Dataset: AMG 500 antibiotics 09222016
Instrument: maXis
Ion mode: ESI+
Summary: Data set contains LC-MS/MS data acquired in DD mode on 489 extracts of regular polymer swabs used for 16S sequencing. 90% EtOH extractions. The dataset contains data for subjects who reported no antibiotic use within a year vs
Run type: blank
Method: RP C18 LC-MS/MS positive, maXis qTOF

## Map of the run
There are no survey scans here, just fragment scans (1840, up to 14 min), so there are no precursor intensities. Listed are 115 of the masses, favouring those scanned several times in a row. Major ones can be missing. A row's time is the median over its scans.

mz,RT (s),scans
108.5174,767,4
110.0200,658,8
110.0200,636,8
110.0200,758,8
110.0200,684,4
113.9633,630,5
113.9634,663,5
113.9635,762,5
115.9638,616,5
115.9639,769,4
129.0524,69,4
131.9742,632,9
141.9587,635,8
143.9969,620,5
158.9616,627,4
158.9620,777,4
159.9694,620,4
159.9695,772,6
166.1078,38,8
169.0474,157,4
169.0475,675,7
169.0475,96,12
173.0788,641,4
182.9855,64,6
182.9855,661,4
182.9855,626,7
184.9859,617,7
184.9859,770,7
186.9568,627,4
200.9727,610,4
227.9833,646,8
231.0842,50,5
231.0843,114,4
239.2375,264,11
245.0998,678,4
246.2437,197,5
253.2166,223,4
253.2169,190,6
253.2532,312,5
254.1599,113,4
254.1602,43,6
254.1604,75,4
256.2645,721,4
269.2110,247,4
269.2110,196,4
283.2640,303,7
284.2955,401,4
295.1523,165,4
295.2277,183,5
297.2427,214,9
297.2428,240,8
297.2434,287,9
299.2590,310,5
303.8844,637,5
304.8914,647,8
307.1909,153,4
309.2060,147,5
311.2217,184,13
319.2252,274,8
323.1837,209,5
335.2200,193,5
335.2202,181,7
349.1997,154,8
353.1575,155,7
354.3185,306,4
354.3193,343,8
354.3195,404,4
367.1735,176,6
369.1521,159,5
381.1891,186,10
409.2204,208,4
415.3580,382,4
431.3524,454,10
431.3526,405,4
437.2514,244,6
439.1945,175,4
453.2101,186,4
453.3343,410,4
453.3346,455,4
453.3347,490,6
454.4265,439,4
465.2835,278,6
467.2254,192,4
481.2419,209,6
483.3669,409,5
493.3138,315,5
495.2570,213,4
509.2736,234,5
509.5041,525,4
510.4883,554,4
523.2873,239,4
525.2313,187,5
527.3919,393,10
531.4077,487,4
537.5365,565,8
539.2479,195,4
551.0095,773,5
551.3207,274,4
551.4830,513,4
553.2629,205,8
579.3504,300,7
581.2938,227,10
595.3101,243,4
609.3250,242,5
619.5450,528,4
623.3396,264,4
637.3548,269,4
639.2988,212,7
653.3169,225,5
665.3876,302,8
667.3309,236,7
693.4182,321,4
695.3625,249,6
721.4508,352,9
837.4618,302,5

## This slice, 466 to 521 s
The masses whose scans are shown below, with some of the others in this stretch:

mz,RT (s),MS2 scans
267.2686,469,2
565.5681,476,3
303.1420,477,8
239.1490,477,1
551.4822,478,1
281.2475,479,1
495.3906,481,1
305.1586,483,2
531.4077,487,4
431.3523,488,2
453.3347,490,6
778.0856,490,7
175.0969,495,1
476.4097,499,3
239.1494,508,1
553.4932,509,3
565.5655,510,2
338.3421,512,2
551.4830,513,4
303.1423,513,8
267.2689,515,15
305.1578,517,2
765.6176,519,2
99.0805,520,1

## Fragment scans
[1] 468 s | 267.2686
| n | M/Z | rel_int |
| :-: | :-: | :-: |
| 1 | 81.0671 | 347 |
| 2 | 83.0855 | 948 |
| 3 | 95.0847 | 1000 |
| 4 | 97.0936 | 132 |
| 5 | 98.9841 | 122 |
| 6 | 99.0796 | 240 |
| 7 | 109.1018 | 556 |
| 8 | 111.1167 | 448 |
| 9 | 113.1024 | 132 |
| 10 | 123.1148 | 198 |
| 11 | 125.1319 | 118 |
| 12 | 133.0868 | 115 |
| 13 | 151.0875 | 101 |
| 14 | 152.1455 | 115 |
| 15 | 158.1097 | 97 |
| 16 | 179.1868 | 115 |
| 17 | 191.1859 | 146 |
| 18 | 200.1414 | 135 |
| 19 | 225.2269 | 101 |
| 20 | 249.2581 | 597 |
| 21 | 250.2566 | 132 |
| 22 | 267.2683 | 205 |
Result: The ion is C18H35O+. (p = 1.00).
Assigned peaks: 83.0855 C6H11+; 95.0847 C7H11+; 99.0796 C6H11O+; 109.1018 C8H13+; 111.1167 C8H15+; 125.1319 C9H17+; 249.2581 C18H33+; 267.2683 C18H35O+ (precursor)

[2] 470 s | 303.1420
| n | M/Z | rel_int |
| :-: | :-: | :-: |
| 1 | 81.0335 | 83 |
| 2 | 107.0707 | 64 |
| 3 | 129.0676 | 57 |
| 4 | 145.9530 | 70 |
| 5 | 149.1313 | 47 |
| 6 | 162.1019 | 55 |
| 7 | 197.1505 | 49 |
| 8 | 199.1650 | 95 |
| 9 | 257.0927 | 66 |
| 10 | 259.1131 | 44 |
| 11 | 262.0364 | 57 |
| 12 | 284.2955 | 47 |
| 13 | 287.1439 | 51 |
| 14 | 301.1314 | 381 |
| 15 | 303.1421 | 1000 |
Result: Small ions: 162.1019 C9H12N3+, 107.0707 C4H11O3+.

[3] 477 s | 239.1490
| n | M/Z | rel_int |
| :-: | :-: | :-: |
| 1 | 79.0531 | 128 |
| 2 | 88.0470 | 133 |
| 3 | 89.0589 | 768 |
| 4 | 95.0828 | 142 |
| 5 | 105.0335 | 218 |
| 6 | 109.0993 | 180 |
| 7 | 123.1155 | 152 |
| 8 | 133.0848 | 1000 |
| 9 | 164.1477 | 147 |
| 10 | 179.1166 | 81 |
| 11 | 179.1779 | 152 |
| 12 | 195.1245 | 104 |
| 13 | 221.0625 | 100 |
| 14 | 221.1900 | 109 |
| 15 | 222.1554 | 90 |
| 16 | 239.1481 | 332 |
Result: [M+H]+ of C10H22O6; best candidate, uncertain: pentaethylene glycol, OCCOCCOCCOCCOCCO. The call may need more than this one scan. (p = 0.54).
Structure candidates for C10H22O6 [M+H]+, most likely first: pentaethylene glycol, OCCOCCOCCOCCOCCO: 54%; other: 46%
Assigned peaks: 89.0589 C4H9O2+; 105.0335 C7H5O+; 133.0848 C6H13O3+; 239.1481 C10H23O6+ (precursor)

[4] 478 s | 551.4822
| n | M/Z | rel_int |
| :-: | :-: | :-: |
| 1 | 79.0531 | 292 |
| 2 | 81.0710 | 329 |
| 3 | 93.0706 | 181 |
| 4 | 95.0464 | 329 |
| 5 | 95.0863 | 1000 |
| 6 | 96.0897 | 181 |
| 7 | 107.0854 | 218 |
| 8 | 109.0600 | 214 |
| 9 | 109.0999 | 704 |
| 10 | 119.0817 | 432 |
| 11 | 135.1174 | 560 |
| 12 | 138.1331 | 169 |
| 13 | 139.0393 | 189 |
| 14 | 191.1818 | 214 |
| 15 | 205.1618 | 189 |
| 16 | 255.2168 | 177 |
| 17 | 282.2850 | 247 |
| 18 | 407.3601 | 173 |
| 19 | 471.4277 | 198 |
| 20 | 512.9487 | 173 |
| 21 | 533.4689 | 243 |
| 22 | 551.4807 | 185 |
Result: Neutral losses: H2O to 533.4689. Small ions: 139.0393 C7H7O3+, 135.1174 C10H15+, 107.0854 C8H11+, 95.0863 C7H11+, 93.0706 C7H9+.

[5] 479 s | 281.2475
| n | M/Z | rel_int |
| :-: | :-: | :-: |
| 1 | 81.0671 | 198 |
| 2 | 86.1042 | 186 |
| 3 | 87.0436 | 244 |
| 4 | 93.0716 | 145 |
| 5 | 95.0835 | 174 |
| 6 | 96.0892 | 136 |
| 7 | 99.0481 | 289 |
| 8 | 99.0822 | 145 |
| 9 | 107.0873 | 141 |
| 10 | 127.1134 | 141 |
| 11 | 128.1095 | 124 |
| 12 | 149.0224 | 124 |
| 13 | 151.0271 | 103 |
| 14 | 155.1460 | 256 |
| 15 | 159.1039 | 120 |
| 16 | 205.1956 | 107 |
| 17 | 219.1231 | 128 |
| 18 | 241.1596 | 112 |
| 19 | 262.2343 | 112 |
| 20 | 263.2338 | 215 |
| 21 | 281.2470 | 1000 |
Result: Ion formula probably C18H33O2+. Much of the strong signal is not assigned to this ion.

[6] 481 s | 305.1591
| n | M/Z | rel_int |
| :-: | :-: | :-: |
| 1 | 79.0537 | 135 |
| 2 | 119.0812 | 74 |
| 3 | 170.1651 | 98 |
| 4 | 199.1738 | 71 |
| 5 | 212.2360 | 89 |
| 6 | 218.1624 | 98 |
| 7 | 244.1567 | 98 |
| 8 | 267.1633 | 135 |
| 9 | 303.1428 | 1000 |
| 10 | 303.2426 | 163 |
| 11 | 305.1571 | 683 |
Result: Small ions: 119.0812 C4H11N2O2+, 79.0537 C6H7+.

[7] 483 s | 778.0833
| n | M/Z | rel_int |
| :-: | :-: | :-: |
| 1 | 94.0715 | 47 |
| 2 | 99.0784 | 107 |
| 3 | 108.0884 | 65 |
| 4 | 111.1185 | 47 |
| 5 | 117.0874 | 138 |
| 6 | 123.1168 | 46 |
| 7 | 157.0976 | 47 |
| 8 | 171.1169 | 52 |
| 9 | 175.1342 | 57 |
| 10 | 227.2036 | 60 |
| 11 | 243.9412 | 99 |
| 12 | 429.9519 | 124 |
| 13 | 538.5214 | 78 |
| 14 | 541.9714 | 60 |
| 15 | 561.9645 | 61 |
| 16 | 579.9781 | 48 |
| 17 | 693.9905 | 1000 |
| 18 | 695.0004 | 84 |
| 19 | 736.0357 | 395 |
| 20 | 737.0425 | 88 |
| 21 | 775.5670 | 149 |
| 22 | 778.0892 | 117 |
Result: Neutral losses: C3H6 to 736.0357. Small ions: 171.1169 C13H15+.

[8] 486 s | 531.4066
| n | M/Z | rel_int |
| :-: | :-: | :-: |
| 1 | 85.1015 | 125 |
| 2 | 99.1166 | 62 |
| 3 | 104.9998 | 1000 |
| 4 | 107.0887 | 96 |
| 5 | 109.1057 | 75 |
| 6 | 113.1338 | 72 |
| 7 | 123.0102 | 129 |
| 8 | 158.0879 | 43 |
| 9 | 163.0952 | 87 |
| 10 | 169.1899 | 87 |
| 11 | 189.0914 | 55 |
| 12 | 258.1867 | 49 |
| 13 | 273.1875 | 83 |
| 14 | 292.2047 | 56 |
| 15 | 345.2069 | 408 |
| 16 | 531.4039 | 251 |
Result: C30H59O5S+; most likely C30H58O5S as [M+H]+. No structure assigned. (p = 0.94).
Structure candidates for C30H58O5S [M+H]+, most likely first: Didodecyl 3,3'-sulphinylbispropionate, CCCCCCCCCCCCOC(=O)CC[S+]([O-])CCC(=O)OCCCCCCCCCCCC: 21%; CCCCCCCCCCCCOC(=O)CCSCCC(=O)OCCCCCCC(O)CCCCC: 12%; other: 67%
Assigned peaks: 85.1015 C6H13+; 99.1166 C7H15+; 104.9998 C3H5O2S+; 123.0102 C3H7O3S+; 189.0914 C12H13O2+; 273.1875 C15H29O2S+; 345.2069 C18H33O4S+; 531.4039 C30H59O5S+ (precursor)

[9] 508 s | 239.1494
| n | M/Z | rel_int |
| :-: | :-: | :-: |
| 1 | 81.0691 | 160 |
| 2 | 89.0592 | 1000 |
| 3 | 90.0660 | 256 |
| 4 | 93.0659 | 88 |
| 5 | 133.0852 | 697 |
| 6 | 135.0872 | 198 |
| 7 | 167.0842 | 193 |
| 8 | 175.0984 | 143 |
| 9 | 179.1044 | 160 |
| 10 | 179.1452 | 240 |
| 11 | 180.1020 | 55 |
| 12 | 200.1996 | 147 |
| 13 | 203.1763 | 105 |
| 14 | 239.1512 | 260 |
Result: [M+H]+ of C10H22O6; best candidate, uncertain: pentaethylene glycol, OCCOCCOCCOCCOCCO. (p = 0.70).
Assigned peaks: 81.0691 C6H9+; 89.0592 C4H9O2+; 133.0852 C6H13O3+; 239.1512 C10H23O6+ (precursor)

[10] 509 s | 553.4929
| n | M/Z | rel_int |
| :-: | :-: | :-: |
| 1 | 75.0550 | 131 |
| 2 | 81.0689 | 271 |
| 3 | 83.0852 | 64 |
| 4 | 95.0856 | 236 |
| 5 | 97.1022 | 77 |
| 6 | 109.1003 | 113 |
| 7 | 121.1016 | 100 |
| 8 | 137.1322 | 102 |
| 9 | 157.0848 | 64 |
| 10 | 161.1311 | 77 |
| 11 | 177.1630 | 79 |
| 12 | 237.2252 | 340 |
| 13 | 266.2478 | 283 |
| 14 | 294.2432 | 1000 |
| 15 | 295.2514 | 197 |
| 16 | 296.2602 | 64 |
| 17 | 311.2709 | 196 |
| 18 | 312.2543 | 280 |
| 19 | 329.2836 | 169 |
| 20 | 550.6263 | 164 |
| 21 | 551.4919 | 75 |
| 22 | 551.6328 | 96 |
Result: C33H65N2O4+; most likely C33H64N2O4 as [M+H]+. No structure assigned. (p = 0.80).
Assigned peaks: 75.0550 C2H7N2O+; 81.0689 C6H9+; 83.0852 C6H11+; 95.0856 C7H11+; 109.1003 C8H13+; 121.1016 C9H13+; 137.1322 C10H17+; 157.0848 C8H13O3+; 177.1630 C13H21+; 266.2478 C17H32NO+; 294.2432 C18H32NO2+; 311.2709 C18H35N2O2+; 312.2543 C18H34NO3+

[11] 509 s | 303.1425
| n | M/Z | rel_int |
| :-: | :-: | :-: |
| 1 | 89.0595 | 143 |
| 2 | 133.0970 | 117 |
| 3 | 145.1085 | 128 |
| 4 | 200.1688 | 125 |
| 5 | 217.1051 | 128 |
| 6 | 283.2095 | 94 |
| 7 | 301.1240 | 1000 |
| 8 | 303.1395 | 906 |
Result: Small ions: 133.0970 C5H13N2O2+, 89.0595 C4H9O2+.

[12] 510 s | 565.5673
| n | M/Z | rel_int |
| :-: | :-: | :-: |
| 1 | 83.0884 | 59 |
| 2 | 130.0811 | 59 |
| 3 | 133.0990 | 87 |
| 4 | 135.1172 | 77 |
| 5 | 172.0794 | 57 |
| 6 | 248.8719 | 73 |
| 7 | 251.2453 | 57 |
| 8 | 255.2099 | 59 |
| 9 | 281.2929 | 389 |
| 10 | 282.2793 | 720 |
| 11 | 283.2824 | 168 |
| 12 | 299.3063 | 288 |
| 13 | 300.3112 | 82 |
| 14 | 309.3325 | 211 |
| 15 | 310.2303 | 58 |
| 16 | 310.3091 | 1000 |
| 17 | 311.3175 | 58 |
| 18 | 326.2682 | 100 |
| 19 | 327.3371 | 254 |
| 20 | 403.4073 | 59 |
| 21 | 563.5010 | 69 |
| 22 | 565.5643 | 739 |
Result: Tentatively N-[2-(hexadecanoylamino)ethyl]octadecanamide, CCCCCCCCCCCCCCCCCC(=O)NCCNC(=O)CCCCCCCCCCCCCCC or a related isomer (C36H72N2O2, [M+H]+). (p = 0.70).
Assigned peaks: 135.1172 C10H15+; 255.2099 C19H27+; 282.2793 C18H36NO+; 299.3063 C18H39N2O+; 310.3091 C20H40NO+; 327.3371 C20H43N2O+; 565.5643 C36H73N2O2+ (precursor)

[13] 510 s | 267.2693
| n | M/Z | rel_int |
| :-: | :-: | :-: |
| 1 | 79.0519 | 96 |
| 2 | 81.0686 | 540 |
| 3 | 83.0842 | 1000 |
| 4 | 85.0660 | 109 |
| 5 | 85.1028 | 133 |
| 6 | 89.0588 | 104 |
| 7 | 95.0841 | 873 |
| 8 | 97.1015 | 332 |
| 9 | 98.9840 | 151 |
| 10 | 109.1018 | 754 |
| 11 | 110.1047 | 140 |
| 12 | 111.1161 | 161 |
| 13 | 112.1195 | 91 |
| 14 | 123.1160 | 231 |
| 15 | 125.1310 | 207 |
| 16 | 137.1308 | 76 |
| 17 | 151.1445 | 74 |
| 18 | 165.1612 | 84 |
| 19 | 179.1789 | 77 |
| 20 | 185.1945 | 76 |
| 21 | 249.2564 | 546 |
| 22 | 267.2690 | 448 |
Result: Ion formula probably C18H35O+. Possibly formed in the source.

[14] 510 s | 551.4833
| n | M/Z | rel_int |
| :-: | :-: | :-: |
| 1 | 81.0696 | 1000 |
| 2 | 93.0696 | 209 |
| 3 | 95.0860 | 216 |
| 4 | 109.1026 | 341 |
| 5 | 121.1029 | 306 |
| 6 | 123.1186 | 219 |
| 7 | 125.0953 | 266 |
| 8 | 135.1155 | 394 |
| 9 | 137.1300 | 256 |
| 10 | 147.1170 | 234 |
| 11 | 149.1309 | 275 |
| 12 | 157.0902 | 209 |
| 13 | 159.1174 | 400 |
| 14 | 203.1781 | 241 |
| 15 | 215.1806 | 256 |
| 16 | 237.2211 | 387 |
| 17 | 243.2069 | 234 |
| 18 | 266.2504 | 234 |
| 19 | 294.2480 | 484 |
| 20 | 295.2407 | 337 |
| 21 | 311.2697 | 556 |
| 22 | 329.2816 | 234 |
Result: Small ions: 159.1174 C12H15+, 147.1170 C11H15+, 95.0860 C7H11+, 93.0696 C7H9+, 81.0696 C6H9+.

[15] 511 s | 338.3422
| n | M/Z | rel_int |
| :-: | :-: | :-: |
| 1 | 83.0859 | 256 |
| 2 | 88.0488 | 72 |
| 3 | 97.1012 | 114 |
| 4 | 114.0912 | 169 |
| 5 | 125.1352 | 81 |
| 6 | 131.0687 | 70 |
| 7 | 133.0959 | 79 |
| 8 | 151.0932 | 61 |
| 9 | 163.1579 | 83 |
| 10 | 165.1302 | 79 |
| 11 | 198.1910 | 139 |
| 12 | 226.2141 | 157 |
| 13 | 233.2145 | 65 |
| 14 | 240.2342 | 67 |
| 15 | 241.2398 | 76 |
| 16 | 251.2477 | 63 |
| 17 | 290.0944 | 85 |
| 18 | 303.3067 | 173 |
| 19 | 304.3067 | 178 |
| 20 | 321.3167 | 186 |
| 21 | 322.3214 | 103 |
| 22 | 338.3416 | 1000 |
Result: Likely the lipid FA 22:1 amide (C22H43NO, [M+H]+).

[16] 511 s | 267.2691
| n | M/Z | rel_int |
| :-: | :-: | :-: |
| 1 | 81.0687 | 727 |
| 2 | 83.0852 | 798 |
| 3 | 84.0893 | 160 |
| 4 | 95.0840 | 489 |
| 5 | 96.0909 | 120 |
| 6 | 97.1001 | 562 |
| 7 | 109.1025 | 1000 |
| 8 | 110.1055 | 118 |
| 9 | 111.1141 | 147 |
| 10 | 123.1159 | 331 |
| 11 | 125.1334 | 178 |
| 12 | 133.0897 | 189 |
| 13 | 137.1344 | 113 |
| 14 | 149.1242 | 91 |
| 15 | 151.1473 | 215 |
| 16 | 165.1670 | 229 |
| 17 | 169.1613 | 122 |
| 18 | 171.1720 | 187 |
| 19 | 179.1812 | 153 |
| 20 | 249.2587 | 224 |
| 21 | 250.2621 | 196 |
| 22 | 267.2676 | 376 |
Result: Ion formula probably C18H35O+. Possibly formed in the source.

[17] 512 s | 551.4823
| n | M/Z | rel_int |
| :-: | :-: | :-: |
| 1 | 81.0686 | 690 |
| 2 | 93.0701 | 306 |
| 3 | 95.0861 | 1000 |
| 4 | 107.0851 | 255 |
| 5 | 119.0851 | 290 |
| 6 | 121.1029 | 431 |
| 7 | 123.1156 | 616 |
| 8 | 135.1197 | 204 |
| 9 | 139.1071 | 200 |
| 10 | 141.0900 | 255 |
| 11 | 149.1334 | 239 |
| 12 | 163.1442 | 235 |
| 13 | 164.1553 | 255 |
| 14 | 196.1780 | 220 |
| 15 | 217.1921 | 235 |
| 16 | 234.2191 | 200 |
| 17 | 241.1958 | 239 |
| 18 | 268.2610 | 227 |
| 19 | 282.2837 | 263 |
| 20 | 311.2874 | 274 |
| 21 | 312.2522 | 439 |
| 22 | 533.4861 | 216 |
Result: Small ions: 149.1334 C11H17+, 119.0851 C9H11+, 107.0851 C8H11+, 95.0861 C7H11+, 93.0701 C7H9+.

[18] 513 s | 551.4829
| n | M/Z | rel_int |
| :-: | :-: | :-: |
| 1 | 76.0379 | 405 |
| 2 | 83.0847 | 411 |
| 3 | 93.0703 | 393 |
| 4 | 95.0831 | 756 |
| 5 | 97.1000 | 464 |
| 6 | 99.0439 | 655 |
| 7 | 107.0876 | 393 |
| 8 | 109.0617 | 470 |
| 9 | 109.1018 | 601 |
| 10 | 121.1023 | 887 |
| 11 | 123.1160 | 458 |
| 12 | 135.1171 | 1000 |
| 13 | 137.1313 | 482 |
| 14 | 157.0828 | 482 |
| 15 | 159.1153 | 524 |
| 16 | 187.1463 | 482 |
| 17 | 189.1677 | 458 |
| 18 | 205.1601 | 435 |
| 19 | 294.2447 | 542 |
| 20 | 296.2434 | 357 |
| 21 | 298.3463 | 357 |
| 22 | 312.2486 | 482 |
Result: Small ions: 135.1171 C10H15+, 123.1160 C9H15+, 109.1018 C8H13+, 93.0703 C7H9+, 83.0847 C6H11+.

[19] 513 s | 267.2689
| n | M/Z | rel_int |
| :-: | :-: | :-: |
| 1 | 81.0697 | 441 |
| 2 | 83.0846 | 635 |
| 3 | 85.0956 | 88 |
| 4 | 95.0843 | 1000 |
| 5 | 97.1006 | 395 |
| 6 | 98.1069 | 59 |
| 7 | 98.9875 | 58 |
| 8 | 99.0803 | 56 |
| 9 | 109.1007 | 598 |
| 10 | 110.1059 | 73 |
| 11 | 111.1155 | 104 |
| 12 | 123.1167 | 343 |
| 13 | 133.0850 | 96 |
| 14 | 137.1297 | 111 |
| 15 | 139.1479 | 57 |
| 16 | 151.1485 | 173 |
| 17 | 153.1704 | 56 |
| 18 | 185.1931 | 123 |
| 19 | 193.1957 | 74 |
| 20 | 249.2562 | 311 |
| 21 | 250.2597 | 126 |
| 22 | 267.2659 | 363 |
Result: The ion is C18H35O+. (p = 1.00).
Assigned peaks: 81.0697 C6H9+; 83.0846 C6H11+; 97.1006 C7H13+; 99.0803 C6H11O+; 109.1007 C8H13+; 123.1167 C9H15+; 139.1479 C10H19+; 151.1485 C11H19+; 193.1957 C14H25+; 249.2562 C18H33+; 267.2659 C18H35O+ (precursor)

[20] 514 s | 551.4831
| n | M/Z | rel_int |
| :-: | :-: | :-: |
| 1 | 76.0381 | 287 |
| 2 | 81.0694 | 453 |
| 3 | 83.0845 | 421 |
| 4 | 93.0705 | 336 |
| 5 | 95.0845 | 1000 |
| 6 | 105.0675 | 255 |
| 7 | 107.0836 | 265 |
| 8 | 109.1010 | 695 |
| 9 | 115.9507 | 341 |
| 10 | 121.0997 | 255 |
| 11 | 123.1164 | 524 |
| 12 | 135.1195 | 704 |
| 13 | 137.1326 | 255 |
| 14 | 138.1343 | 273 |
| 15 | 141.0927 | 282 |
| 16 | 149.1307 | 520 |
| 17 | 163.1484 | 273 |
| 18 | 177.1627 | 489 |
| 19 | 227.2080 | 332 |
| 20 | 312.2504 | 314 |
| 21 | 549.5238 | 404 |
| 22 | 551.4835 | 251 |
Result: Small ions: 163.1484 C12H19+, 137.1326 C10H17+, 123.1164 C9H15+, 109.1010 C8H13+, 93.0705 C7H9+, 83.0845 C6H11+, 81.0694 C6H9+.

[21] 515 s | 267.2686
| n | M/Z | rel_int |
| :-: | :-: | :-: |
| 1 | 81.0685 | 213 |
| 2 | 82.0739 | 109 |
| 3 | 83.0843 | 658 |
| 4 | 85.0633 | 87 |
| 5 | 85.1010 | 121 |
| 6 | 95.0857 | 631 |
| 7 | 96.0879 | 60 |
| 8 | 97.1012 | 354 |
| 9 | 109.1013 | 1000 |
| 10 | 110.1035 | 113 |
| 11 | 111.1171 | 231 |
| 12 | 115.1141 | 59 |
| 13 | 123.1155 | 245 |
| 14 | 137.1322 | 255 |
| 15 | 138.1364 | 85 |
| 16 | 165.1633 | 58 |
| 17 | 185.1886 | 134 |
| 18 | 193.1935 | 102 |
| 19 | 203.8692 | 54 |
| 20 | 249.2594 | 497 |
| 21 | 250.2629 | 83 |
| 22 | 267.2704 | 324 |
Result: Ion formula probably C18H35O+. Possibly formed in the source. (p = 0.76).
Assigned peaks: 85.1010 C6H13+; 95.0857 C7H11+; 97.1012 C7H13+; 109.1013 C8H13+; 111.1171 C8H15+; 137.1322 C10H17+; 165.1633 C12H21+; 267.2704 C18H35O+ (precursor)

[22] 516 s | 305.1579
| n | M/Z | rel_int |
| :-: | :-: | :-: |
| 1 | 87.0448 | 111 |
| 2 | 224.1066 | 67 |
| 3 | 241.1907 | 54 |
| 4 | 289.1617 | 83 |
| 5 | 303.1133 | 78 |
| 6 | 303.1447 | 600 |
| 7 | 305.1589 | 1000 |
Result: Tentative formulas, best first: C14H25O7+ 0.08. Small ions: 87.0448 C4H7O2+.

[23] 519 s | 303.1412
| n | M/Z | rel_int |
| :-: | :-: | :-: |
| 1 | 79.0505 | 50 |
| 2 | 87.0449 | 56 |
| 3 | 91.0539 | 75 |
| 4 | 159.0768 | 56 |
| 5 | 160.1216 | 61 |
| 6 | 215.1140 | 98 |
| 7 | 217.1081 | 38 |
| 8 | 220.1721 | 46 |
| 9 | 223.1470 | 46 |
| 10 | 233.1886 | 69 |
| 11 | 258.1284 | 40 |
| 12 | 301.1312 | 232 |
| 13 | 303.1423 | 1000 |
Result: Small ions: 91.0539 C7H7+, 87.0449 C4H7O2+.

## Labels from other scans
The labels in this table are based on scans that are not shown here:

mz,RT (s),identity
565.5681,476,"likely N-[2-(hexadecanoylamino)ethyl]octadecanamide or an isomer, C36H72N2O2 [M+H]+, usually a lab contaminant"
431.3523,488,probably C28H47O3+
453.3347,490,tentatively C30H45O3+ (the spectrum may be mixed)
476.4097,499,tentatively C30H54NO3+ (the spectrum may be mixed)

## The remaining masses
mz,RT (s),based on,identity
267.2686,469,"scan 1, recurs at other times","C18H35O+ (perhaps background, or a peak's tail)"
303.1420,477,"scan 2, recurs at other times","no label (perhaps background, or a peak's tail)"
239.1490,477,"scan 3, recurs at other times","tentatively pentaethylene glycol, C10H22O6 [M+H]+, usually a lab contaminant (perhaps background, or a peak's tail)"
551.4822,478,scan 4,no label
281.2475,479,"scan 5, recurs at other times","tentatively C18H33O2+ (the spectrum may be mixed) (perhaps background, or a peak's tail)"
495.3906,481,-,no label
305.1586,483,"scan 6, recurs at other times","no label (perhaps background, or a peak's tail)"
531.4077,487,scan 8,probably C30H58O5S [M+H]+
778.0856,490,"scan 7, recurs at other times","no label (perhaps background, or a peak's tail)"
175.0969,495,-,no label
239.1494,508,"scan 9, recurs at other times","tentatively pentaethylene glycol, C10H22O6 [M+H]+, usually a lab contaminant (perhaps background, or a peak's tail)"
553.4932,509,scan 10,probably C33H64N2O4 [M+H]+
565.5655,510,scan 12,"tentatively N-[2-(hexadecanoylamino)ethyl]octadecanamide or an isomer, C36H72N2O2 [M+H]+, usually a lab contaminant"
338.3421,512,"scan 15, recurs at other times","likely FA 22:1 amide, C22H43NO [M+H]+, usually a lab contaminant (perhaps background, or a peak's tail)"
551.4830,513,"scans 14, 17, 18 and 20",no label
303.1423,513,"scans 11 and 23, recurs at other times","no label (perhaps background, or a peak's tail)"
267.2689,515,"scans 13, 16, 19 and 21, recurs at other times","tentatively C18H35O+ (perhaps background, or a peak's tail)"
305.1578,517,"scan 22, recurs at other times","no label (perhaps background, or a peak's tail)"
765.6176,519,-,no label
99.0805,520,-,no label